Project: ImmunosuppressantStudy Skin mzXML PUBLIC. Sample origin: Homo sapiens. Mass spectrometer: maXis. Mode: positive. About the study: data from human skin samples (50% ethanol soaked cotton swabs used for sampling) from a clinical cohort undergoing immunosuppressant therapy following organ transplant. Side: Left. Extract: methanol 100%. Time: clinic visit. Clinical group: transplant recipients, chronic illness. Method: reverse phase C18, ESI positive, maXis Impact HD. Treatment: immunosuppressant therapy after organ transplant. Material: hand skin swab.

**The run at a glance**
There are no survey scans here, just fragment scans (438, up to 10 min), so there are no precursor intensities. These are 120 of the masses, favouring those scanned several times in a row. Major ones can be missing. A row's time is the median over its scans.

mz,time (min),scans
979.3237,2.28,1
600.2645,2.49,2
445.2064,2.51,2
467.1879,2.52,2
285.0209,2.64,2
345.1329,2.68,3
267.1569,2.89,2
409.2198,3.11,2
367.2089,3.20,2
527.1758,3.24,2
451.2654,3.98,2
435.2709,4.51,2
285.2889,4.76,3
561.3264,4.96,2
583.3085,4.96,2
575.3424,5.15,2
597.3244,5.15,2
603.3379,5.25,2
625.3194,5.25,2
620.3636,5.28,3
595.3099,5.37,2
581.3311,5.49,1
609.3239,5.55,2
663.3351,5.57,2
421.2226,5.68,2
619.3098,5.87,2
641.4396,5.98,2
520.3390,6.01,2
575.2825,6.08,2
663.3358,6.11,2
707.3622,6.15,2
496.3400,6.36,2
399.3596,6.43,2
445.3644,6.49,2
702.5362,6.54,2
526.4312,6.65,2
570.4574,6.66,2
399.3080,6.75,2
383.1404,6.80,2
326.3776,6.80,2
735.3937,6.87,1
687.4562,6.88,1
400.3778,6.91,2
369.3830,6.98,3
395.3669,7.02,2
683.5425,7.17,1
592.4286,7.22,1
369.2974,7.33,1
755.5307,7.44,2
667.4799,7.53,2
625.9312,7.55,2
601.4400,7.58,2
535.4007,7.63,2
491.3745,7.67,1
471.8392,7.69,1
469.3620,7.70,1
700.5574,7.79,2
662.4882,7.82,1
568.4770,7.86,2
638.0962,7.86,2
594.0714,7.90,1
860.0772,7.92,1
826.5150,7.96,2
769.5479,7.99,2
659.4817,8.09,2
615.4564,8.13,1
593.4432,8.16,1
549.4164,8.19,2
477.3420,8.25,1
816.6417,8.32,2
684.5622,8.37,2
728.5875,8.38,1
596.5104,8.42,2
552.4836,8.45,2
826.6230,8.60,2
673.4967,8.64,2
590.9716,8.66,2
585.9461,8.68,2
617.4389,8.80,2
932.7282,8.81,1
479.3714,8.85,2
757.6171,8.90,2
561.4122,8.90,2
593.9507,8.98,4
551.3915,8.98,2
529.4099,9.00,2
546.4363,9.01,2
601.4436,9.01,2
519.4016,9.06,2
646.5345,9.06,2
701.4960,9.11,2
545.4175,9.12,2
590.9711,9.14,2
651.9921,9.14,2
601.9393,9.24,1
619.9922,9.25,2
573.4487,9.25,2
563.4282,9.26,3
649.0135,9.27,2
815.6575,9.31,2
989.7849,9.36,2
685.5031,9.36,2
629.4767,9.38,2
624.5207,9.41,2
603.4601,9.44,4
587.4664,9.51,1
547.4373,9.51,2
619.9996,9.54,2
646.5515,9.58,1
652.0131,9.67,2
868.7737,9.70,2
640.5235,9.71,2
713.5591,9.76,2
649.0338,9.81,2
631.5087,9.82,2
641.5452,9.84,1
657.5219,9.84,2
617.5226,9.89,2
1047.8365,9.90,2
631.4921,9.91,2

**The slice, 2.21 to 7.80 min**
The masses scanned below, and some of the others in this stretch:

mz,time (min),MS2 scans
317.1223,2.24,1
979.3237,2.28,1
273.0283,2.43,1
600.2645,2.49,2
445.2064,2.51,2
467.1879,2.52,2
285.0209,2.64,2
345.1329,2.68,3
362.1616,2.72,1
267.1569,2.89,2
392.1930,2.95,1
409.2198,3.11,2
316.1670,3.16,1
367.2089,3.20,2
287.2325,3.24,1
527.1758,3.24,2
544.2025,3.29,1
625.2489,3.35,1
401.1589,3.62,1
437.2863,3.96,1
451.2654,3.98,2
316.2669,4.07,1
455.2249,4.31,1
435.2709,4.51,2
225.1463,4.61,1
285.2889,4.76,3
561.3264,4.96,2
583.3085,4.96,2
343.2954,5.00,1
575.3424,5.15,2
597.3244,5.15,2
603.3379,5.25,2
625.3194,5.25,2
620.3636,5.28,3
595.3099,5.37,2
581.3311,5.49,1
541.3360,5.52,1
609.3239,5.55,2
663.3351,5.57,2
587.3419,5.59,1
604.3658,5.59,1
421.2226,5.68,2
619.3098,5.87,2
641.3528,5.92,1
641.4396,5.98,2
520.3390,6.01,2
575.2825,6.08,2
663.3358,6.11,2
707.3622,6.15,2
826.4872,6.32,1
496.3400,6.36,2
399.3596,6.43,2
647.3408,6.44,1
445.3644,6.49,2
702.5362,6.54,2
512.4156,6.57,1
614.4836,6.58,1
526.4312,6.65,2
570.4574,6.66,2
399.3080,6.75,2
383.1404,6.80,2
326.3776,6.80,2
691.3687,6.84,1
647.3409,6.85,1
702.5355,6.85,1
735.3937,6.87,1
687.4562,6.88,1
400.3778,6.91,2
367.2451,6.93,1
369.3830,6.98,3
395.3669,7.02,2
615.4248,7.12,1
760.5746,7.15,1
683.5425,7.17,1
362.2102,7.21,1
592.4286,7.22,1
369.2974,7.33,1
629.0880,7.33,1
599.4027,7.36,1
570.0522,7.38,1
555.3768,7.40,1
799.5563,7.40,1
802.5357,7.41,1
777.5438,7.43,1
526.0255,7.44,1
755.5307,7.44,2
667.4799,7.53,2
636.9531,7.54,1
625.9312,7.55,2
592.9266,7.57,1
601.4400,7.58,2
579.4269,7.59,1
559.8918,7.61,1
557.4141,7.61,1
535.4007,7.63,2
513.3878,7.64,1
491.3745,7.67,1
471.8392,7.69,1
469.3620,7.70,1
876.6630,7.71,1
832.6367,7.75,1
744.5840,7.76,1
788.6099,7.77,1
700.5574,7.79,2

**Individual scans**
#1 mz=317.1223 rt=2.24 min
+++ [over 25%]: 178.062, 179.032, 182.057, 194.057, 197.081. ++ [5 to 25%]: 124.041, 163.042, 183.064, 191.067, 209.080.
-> Best ion formula, uncertain: C14H21O8+. (p = 0.57).
Peak formulas, by exact mass: 209.080 C11H13O4+; 197.081 C10H13O4+; 194.057 C10H10O4+•; 182.057 C9H10O4+•; 178.062 C10H10O3+•
Chance of each structure for C14H20O8 [M+H]+: COCOC(c1cc(OC)c(OC)c(OC)c1)C1(O)OC1O 0.14; none of these 0.86

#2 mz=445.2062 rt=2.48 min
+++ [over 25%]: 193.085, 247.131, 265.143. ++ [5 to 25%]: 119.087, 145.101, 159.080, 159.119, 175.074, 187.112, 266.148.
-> [M+H]+ of C21H32O10; probably dihydrophaseic acid 4-O-glucoside, CC(C=CC1(O)C2(C)COC1(C)CC(OC1OC(CO)C(O)C(O)C1O)C2)=CC(=O)O or a near isomer. A better scan would help confirm this. (p = 0.77).
Peak formulas, by exact mass: 265.143 C15H21O4+; 187.112 C13H15O+; 159.080 C11H11O+; 145.101 C11H13+; 119.087 C9H11+

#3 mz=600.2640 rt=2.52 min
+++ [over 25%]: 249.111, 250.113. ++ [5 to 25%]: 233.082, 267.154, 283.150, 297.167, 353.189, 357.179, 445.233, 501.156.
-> [M+NH4]+ of C28H38O13; a weak lead is Lyoniresinol 9'-glucoside, COc1cc(C2c3c(cc(OC)c(O)c3OC)CC(CO)C2COC2OC(CO)C(O)C(O)C2O)cc(OC)c1O or something close to it. (p = 0.68). Class: Lignan glycosides.
Peak formulas, by exact mass: 283.150 C22H19+; 249.111 C14H17O4+; 233.082 C13H13O4+
Chance of each structure for C28H38O13 [M+NH4]+: Lyoniresinol 9'-glucoside, COc1cc(C2c3c(cc(OC)c(O)c3OC)CC(CO)C2COC2OC(CO)C(O)C(O)C2O)cc(OC)c1O 0.36; 5,5'-Dimethoxylariciresinol 4-O-glucoside, COc1cc(CC2COC(c3cc(OC)c(OC4OC(CO)C(O)C(O)C4O)c(OC)c3)C2CO)cc(OC)c1O 0.06; COc1cc(C2c3c(cc(OC)c(OC)c3O)CC(COC3OC(CO)C(O)C(O)C3O)C2CO)cc(O)c1OC 0.05; Lyoniresinol 9-glucoside, COc1cc(C2c3c(cc(OC)c(O)c3OC)CC(COC3OC(CO)C(O)C(O)C3O)C2CO)cc(OC)c1O 0.04; COc1cc(C2c3c(cc(OC)c(OC)c3O)CC(CO)C2COC2OC(CO)C(O)C(O)C2O)cc(OC)c1O 0.04; none of these 0.45

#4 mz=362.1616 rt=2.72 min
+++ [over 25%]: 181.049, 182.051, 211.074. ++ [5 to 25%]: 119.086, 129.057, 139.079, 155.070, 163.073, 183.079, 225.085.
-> Best ion formula, uncertain: C19H24NO6+. A better scan would help confirm this. (p = 0.76).
Peak formulas, by exact mass: 211.074 C14H11O2+; 181.049 C9H9O4+; 155.070 C8H11O3+; 129.057 C9H7N+•; 119.086 C9H11+

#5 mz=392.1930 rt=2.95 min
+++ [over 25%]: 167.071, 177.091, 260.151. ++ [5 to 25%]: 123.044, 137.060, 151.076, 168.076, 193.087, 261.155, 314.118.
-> Mass differences fit C5H8O4 to 260.151. Fragments with one fitting formula: 151.076 C9H11O2+.

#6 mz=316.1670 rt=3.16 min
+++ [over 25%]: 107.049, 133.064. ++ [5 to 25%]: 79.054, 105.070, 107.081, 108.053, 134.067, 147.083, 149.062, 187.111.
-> Fragments with one fitting formula: 107.081 C3H11N2O2+, 105.070 C8H9+, 79.054 C6H7+.

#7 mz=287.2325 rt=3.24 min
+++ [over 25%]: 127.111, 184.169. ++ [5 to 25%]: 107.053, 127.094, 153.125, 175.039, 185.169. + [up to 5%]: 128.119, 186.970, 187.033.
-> Ion C15H31N2O3+, likely [M+H]+ of C15H30N2O3; structure open. A better scan would help confirm this. (p = 0.79).
Peak formulas, by exact mass: 184.169 C11H22NO+; 127.111 C8H15O+
Chance of each structure for C15H30N2O3 [M+H]+: carboxymethyl-dimethyl-[3-(octanoylamino)propyl]azanium, CCCCCCCC(=O)NCCC[N+](C)(C)CC(=O)[O-] 0.39; none of these 0.61

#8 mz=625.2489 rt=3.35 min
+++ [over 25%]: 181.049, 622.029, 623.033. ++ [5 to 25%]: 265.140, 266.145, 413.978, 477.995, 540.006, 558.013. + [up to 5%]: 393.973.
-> Best ion formula, uncertain: C30H41O14+. Much of the strong signal is not assigned to this ion.

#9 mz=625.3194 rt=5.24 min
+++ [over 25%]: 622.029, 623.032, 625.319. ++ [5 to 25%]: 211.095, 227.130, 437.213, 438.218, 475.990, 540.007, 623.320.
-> Best ion formula, uncertain: C30H50NaO12+. A better scan would help confirm this. Much of the strong signal is not assigned to this ion.

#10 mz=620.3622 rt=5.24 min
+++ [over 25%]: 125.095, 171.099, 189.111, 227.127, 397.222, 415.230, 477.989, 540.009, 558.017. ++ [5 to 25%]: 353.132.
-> The ion is C30H54NO12+.

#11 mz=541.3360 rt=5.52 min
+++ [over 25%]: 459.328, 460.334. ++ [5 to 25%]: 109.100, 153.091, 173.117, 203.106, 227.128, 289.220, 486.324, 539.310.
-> No annotation.

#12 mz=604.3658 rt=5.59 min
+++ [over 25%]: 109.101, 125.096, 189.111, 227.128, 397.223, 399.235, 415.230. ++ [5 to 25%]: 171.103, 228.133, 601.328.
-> The ion is C30H54NO11+. A better scan would help confirm this.

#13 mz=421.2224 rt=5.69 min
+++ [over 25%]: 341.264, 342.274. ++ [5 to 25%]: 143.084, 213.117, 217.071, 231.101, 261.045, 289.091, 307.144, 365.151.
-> Best ion formula, uncertain: C18H38NaO7S+. (p = 0.56).
Peak formulas, by exact mass: 341.264 C18H38NaO4+ (loss of SO3)
Chance of each structure for C18H38O7S [M+Na]+: 2-[2-(2-dodecoxyethoxy)ethoxy]ethyl hydrogen sulfate, CCCCCCCCCCCCOCCOCCOCCOS(=O)(=O)O 0.39; none of these 0.61

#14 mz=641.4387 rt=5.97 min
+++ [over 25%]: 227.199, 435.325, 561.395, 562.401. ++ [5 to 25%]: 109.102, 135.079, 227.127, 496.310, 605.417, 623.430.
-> Mass differences fit H2O to 623.430, 2 H2O to 605.417. Fragments with one fitting formula: 109.102 C8H13+.

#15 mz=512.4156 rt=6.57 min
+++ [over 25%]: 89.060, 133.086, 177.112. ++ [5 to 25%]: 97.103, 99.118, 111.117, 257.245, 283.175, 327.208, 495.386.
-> Best ion formula, uncertain: C26H58NO8+. (p = 0.80).
Peak formulas, by exact mass: 283.175 C12H27O7+; 111.117 C8H15+; 99.118 C7H15+; 89.060 C4H9O2+
Chance of each structure for C26H54O8 [M+NH4]+: Dodecylheptaglycol, CCCCCCCCCCCCOCCOCCOCCOCCOCCOCCOCCO 0.39; none of these 0.61

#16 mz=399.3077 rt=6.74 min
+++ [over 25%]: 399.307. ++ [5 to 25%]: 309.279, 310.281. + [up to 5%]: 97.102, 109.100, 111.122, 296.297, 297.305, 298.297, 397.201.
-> Fragments with one fitting formula: 97.102 C7H13+.

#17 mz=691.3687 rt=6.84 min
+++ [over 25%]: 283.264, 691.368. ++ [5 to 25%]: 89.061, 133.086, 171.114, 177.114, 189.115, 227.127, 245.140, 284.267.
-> Best ion formula, uncertain: C35H56NaO12+. A better scan would help confirm this.

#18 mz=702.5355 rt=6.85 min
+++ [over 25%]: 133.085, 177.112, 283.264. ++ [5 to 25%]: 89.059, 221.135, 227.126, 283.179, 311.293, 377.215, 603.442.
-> Best ion formula, uncertain: C35H76NO12+. (p = 0.58).
Peak formulas, by exact mass: 377.215 C18H33O8+; 311.293 C20H39O2+; 283.264 C18H35O2+; 283.179 C15H25NO4+•
Chance of each structure for C35H72O12 [M+NH4]+: CCCCCCCCCCCCCOCCOCCOCCOCCOCCOCCOCCOCCOCCOCCOCCO 0.15; CC(C)CCCCCCCCCCOCCOCCOCCOCCOCCOCCOCCOCCOCCOCCOCCO 0.04; none of these 0.81

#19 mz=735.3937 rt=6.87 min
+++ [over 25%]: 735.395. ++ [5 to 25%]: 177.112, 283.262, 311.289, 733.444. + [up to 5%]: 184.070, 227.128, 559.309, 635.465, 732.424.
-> Unassigned.

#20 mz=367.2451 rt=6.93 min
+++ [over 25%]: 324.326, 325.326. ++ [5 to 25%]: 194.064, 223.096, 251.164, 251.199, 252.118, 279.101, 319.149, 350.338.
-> The ion is C19H36NaO5+. Another ion of the same compound would help confirm this. Much of the strong signal is not assigned to this ion.

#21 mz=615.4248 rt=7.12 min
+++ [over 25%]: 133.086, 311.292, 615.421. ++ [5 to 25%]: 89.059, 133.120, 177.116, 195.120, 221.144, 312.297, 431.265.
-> Unassigned.

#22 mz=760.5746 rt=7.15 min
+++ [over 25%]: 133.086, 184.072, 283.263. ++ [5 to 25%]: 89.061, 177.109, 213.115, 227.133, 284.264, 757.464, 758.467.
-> Best ion formula, uncertain: C38H82NO13+. A better scan would help confirm this.

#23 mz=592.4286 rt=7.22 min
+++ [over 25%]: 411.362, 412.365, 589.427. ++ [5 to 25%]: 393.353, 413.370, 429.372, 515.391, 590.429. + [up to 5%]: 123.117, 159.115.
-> Best ion formula, uncertain: C35H59O7+. The selected precursor is its M+1 isotope peak. (p = 0.88)

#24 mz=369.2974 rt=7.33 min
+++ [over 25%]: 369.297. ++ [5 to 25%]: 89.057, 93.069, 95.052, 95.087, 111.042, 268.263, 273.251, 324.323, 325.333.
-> Fragments with one fitting formula: 95.087 C7H11+.

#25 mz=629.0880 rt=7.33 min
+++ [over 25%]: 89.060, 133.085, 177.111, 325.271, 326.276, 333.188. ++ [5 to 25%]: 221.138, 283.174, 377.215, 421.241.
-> Fragments with one fitting formula: 89.060 C4H9O2+. Possible markers: 89.060 (polyethylene glycol unit).

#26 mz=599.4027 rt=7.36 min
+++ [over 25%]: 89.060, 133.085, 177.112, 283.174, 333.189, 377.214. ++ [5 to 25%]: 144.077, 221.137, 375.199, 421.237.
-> Fragments with one fitting formula: 89.060 C4H9O2+. Possible markers: 89.060 (polyethylene glycol unit).

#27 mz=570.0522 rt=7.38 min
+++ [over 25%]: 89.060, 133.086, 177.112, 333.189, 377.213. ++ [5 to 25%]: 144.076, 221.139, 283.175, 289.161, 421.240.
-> Fragments with one fitting formula: 89.060 C4H9O2+. Possible markers: 89.060 (polyethylene glycol unit).

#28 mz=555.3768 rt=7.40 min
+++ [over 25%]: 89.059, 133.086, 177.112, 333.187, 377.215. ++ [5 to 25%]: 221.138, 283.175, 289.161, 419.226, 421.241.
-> Fragments with one fitting formula: 89.059 C4H9O2+. Possible markers: 89.059 (polyethylene glycol unit).

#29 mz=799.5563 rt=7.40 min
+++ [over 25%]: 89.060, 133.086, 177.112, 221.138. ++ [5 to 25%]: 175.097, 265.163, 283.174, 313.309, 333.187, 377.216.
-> Fragments with one fitting formula: 89.060 C4H9O2+. Possible markers: 89.060 (polyethylene glycol unit).

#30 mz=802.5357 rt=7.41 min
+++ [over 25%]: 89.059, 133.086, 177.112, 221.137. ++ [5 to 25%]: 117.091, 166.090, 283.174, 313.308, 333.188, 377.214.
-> Fragments with one fitting formula: 89.059 C4H9O2+. Possible markers: 89.059 (polyethylene glycol unit).

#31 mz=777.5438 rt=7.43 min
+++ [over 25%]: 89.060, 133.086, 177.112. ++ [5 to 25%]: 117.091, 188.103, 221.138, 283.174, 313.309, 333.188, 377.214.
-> Fragments with one fitting formula: 89.060 C4H9O2+. Possible markers: 89.060 (polyethylene glycol unit).

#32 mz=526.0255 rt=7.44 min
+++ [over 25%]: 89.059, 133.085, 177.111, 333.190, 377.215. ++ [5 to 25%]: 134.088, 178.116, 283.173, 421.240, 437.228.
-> Fragments with one fitting formula: 89.059 C4H9O2+. Possible markers: 89.059 (polyethylene glycol unit).

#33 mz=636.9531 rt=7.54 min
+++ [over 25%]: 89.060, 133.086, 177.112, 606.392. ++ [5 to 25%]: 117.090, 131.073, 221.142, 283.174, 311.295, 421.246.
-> Fragments with one fitting formula: 89.060 C4H9O2+. Possible markers: 89.060 (polyethylene glycol unit).

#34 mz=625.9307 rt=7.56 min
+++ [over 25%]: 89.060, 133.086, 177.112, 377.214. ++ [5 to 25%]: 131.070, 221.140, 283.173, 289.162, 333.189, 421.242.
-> Fragments with one fitting formula: 89.060 C4H9O2+. Possible markers: 89.060 (polyethylene glycol unit).

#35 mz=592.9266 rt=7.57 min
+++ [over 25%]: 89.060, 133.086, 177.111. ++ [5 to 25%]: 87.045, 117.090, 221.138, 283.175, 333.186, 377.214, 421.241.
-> Fragments with one fitting formula: 89.060 C4H9O2+, 87.045 C4H7O2+. Possible markers: 89.060 (polyethylene glycol unit).

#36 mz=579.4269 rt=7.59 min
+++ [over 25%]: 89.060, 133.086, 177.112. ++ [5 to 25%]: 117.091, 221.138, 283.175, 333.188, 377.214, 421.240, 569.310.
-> Fragments with one fitting formula: 89.060 C4H9O2+. Possible markers: 89.060 (polyethylene glycol unit).

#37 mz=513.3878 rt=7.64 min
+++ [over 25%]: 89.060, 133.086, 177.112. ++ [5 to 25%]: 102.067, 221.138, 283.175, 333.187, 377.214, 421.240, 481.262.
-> Fragments with one fitting formula: 89.060 C4H9O2+. Possible markers: 89.060 (polyethylene glycol unit).

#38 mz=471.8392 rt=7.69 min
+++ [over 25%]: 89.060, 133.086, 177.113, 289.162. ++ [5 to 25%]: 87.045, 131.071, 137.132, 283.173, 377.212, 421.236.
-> Fragments with one fitting formula: 137.132 C10H17+, 131.071 C6H11O3+, 89.060 C4H9O2+, 87.045 C4H7O2+. Possible markers: 89.060 (polyethylene glycol unit).

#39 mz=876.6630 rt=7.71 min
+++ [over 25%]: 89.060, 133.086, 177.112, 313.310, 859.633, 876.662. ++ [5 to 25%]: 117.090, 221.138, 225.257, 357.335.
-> [M+NH4]+ of C44H90O15; a weak lead is CCCCCCCCCCCCCCCCOCCOCCOCCOCCOCCOCCOCCOCCOCCOCCOCCOCCOCCOCCO or something close to it. (p = 0.51).
Peak formulas, by exact mass: 876.662 C44H94NO15+ (precursor); 859.633 C44H91O15+ (loss of NH3); 357.335 C22H45O3+; 313.310 C20H41O2+; 225.257 C16H33+; 221.138 C10H21O5+; 117.090 C6H13O2+; 89.060 C4H9O2+
Chance of each structure for C44H90O15 [M+NH4]+: CCCCCCCCCCCCCCCCOCCOCCOCCOCCOCCOCCOCCOCCOCCOCCOCCOCCOCCOCCO 0.33; none of these 0.67

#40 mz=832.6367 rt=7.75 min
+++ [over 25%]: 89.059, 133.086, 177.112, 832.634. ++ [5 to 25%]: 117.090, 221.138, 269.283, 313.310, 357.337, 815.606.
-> Ion C42H90NO14+, likely [M+NH4]+ of C42H86O14; structure open. (p = 0.80).
Peak formulas, by exact mass: 832.634 C42H90NO14+ (precursor); 815.606 C42H87O14+ (loss of NH3); 357.337 C22H45O3+; 313.310 C20H41O2+; 269.283 C18H37O+; 221.138 C10H21O5+; 117.090 C6H13O2+; 89.059 C4H9O2+
Chance of each structure for C42H86O14 [M+NH4]+: CCCCCCCCCCCCCCCCOCCOCCOCCOCCOCCOCCOCCOCCOCCOCCOCCOCCOCCO 0.26; none of these 0.74

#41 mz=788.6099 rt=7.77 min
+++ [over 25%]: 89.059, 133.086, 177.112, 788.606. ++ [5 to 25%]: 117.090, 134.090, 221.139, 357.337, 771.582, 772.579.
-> [M+NH4]+ of C40H82O13; a weak lead is CCCCCCCCCCCCCCCCOCCOCCOCCOCCOCCOCCOCCOCCOCCOCCOCCOCCO or something close to it. (p = 0.51). Class: Organooxygen compounds.
Peak formulas, by exact mass: 788.606 C40H86NO13+ (precursor); 772.579 C39H82NO13+ (loss of CH4); 771.582 C40H83O13+ (loss of NH3); 357.337 C22H45O3+; 221.139 C10H21O5+; 117.090 C6H13O2+; 89.059 C4H9O2+
Chance of each structure for C40H82O13 [M+NH4]+: CCCCCCCCCCCCCCCCOCCOCCOCCOCCOCCOCCOCCOCCOCCOCCOCCOCCO 0.35; CCCCCCCCCCCCC(CC)COCCOCCOCCOCCOCCOCCOCCOCCOCCOCCOCCOCCO 0.04; none of these 0.61

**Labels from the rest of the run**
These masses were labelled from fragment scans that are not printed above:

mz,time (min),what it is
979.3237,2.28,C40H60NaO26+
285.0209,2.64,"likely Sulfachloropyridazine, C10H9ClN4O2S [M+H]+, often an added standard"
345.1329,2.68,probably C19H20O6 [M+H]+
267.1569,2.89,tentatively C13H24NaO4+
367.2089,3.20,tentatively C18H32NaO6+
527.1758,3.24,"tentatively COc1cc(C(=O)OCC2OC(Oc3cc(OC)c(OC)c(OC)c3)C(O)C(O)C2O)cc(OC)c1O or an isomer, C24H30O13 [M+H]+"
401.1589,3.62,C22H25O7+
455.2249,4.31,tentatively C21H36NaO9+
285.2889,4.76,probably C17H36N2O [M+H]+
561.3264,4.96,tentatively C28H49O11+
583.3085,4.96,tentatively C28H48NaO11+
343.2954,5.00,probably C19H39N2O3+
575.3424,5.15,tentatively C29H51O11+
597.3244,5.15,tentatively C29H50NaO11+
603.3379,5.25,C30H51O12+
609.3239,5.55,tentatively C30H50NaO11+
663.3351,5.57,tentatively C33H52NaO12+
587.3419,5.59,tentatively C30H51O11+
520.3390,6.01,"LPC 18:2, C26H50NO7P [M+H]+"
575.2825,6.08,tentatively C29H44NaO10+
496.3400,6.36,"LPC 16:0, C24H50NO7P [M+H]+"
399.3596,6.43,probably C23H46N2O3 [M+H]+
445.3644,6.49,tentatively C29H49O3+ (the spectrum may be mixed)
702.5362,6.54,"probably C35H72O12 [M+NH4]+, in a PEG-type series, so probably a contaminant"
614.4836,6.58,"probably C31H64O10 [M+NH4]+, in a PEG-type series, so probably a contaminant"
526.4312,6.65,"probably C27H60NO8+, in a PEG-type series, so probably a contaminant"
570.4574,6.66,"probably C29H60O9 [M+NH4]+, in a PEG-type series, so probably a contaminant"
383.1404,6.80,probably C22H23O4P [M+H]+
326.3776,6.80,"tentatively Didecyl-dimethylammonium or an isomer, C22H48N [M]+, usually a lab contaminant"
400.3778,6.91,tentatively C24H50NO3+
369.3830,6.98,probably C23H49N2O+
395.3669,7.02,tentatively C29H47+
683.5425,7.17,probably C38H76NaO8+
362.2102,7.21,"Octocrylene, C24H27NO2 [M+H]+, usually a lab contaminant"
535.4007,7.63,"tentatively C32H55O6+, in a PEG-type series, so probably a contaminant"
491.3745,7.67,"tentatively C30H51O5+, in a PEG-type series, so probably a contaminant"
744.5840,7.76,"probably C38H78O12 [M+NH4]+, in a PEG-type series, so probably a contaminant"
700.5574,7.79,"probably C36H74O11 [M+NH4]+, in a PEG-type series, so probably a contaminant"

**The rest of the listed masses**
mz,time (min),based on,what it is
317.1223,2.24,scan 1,tentatively C14H21O8+
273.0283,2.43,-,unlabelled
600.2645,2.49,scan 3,"tentatively Lyoniresinol 9'-glucoside or an isomer, C28H38O13 [M+NH4]+"
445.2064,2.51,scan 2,"likely dihydrophaseic acid 4-O-glucoside or an isomer, C21H32O10 [M+H]+"
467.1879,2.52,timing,probably [M+Na]+ of the molecule that gives 445.2064 (likely dihydrophaseic acid 4-O-glucoside or an isomer)
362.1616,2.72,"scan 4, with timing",probably [M+NH4]+ of the molecule that gives 345.1329 (C19H20O6)
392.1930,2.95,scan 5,unlabelled
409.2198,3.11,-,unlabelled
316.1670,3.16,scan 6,unlabelled
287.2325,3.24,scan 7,probably C15H30N2O3 [M+H]+
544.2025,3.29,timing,probably [M+NH4]+ of the molecule that gives 527.1758 (C24H30O13)
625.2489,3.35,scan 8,tentatively C30H41O14+ (the spectrum may be mixed)
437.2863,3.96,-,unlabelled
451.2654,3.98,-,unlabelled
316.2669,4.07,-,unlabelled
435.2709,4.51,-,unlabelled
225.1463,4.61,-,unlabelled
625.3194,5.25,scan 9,tentatively C30H50NaO12+ (the spectrum may be mixed)
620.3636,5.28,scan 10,probably C30H54NO12+
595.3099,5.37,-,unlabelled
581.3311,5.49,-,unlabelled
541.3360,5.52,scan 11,unlabelled
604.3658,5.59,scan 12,probably C30H54NO11+
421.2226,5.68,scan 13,tentatively C18H38NaO7S+
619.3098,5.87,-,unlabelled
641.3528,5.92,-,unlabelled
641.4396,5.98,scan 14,unlabelled
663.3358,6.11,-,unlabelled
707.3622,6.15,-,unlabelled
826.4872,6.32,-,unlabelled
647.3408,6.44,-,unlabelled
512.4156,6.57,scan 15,tentatively C26H58NO8+
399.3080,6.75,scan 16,unlabelled
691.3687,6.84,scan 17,tentatively C35H56NaO12+
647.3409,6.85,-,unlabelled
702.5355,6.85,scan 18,"tentatively C35H76NO12+, in a PEG-type series, so probably a contaminant"
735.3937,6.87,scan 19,unlabelled
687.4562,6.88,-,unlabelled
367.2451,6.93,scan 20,probably C19H36NaO5+ (the spectrum may be mixed)
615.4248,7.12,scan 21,unlabelled
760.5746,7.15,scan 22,tentatively C38H82NO13+
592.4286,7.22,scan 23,perhaps an isotope peak of C35H59O7+
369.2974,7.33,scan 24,unlabelled
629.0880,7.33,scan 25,unlabelled
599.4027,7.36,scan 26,unlabelled
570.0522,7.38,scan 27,unlabelled
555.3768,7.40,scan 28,unlabelled
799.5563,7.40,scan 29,unlabelled
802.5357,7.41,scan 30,unlabelled
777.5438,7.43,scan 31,unlabelled
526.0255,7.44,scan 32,unlabelled
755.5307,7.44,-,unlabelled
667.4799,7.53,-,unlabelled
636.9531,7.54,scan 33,unlabelled
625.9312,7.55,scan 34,unlabelled
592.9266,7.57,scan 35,unlabelled
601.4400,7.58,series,"likely a PEG-type polymer or detergent, in a series with steps of C2H4O"
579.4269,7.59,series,"likely a PEG-type polymer or detergent, in a series with steps of C2H4O"
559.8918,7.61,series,"likely a PEG-type polymer or detergent, in a series with steps of C2H4O"
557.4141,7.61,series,"likely a PEG-type polymer or detergent, in a series with steps of C2H4O"
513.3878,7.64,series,"likely a PEG-type polymer or detergent, in a series with steps of C2H4O"
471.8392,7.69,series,"likely a PEG-type polymer or detergent, in a series with steps of C2H4O"
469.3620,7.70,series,"likely a PEG-type polymer or detergent, in a series with steps of C2H4O"
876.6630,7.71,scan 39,"tentatively CCCCCCCCCCCCCCCCOCCOCCOCCOCCOCCOCCOCCOCCOCCOCCOCCOCCOCCOCCO or an isomer, C44H90O15 [M+NH4]+, usually a lab contaminant"
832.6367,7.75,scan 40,"probably C42H86O14 [M+NH4]+, in a PEG-type series, so probably a contaminant"
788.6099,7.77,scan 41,"tentatively CCCCCCCCCCCCCCCCOCCOCCOCCOCCOCCOCCOCCOCCOCCOCCOCCOCCO or an isomer, C40H82O13 [M+NH4]+, usually a lab contaminant"

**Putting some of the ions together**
- At 2.51 min, 2 masses probably come from one molecule, likely dihydrophaseic acid 4-O-glucoside or an isomer (C21H32O10): 445.2064 [M+H]+ and 467.1879 [M+Na]+.
- At 2.68 min, 2 masses probably come from one molecule, C19H20O6: 345.1329 [M+H]+ and 362.1616 [M+NH4]+.
- At 3.24 min, 2 masses probably come from one molecule, tentatively COc1cc(C(=O)OCC2OC(Oc3cc(OC)c(OC)c(OC)c3)C(O)C(O)C2O)cc(OC)c1O or an isomer (C24H30O13): 527.1758 [M+H]+ and 544.2025 [M+NH4]+.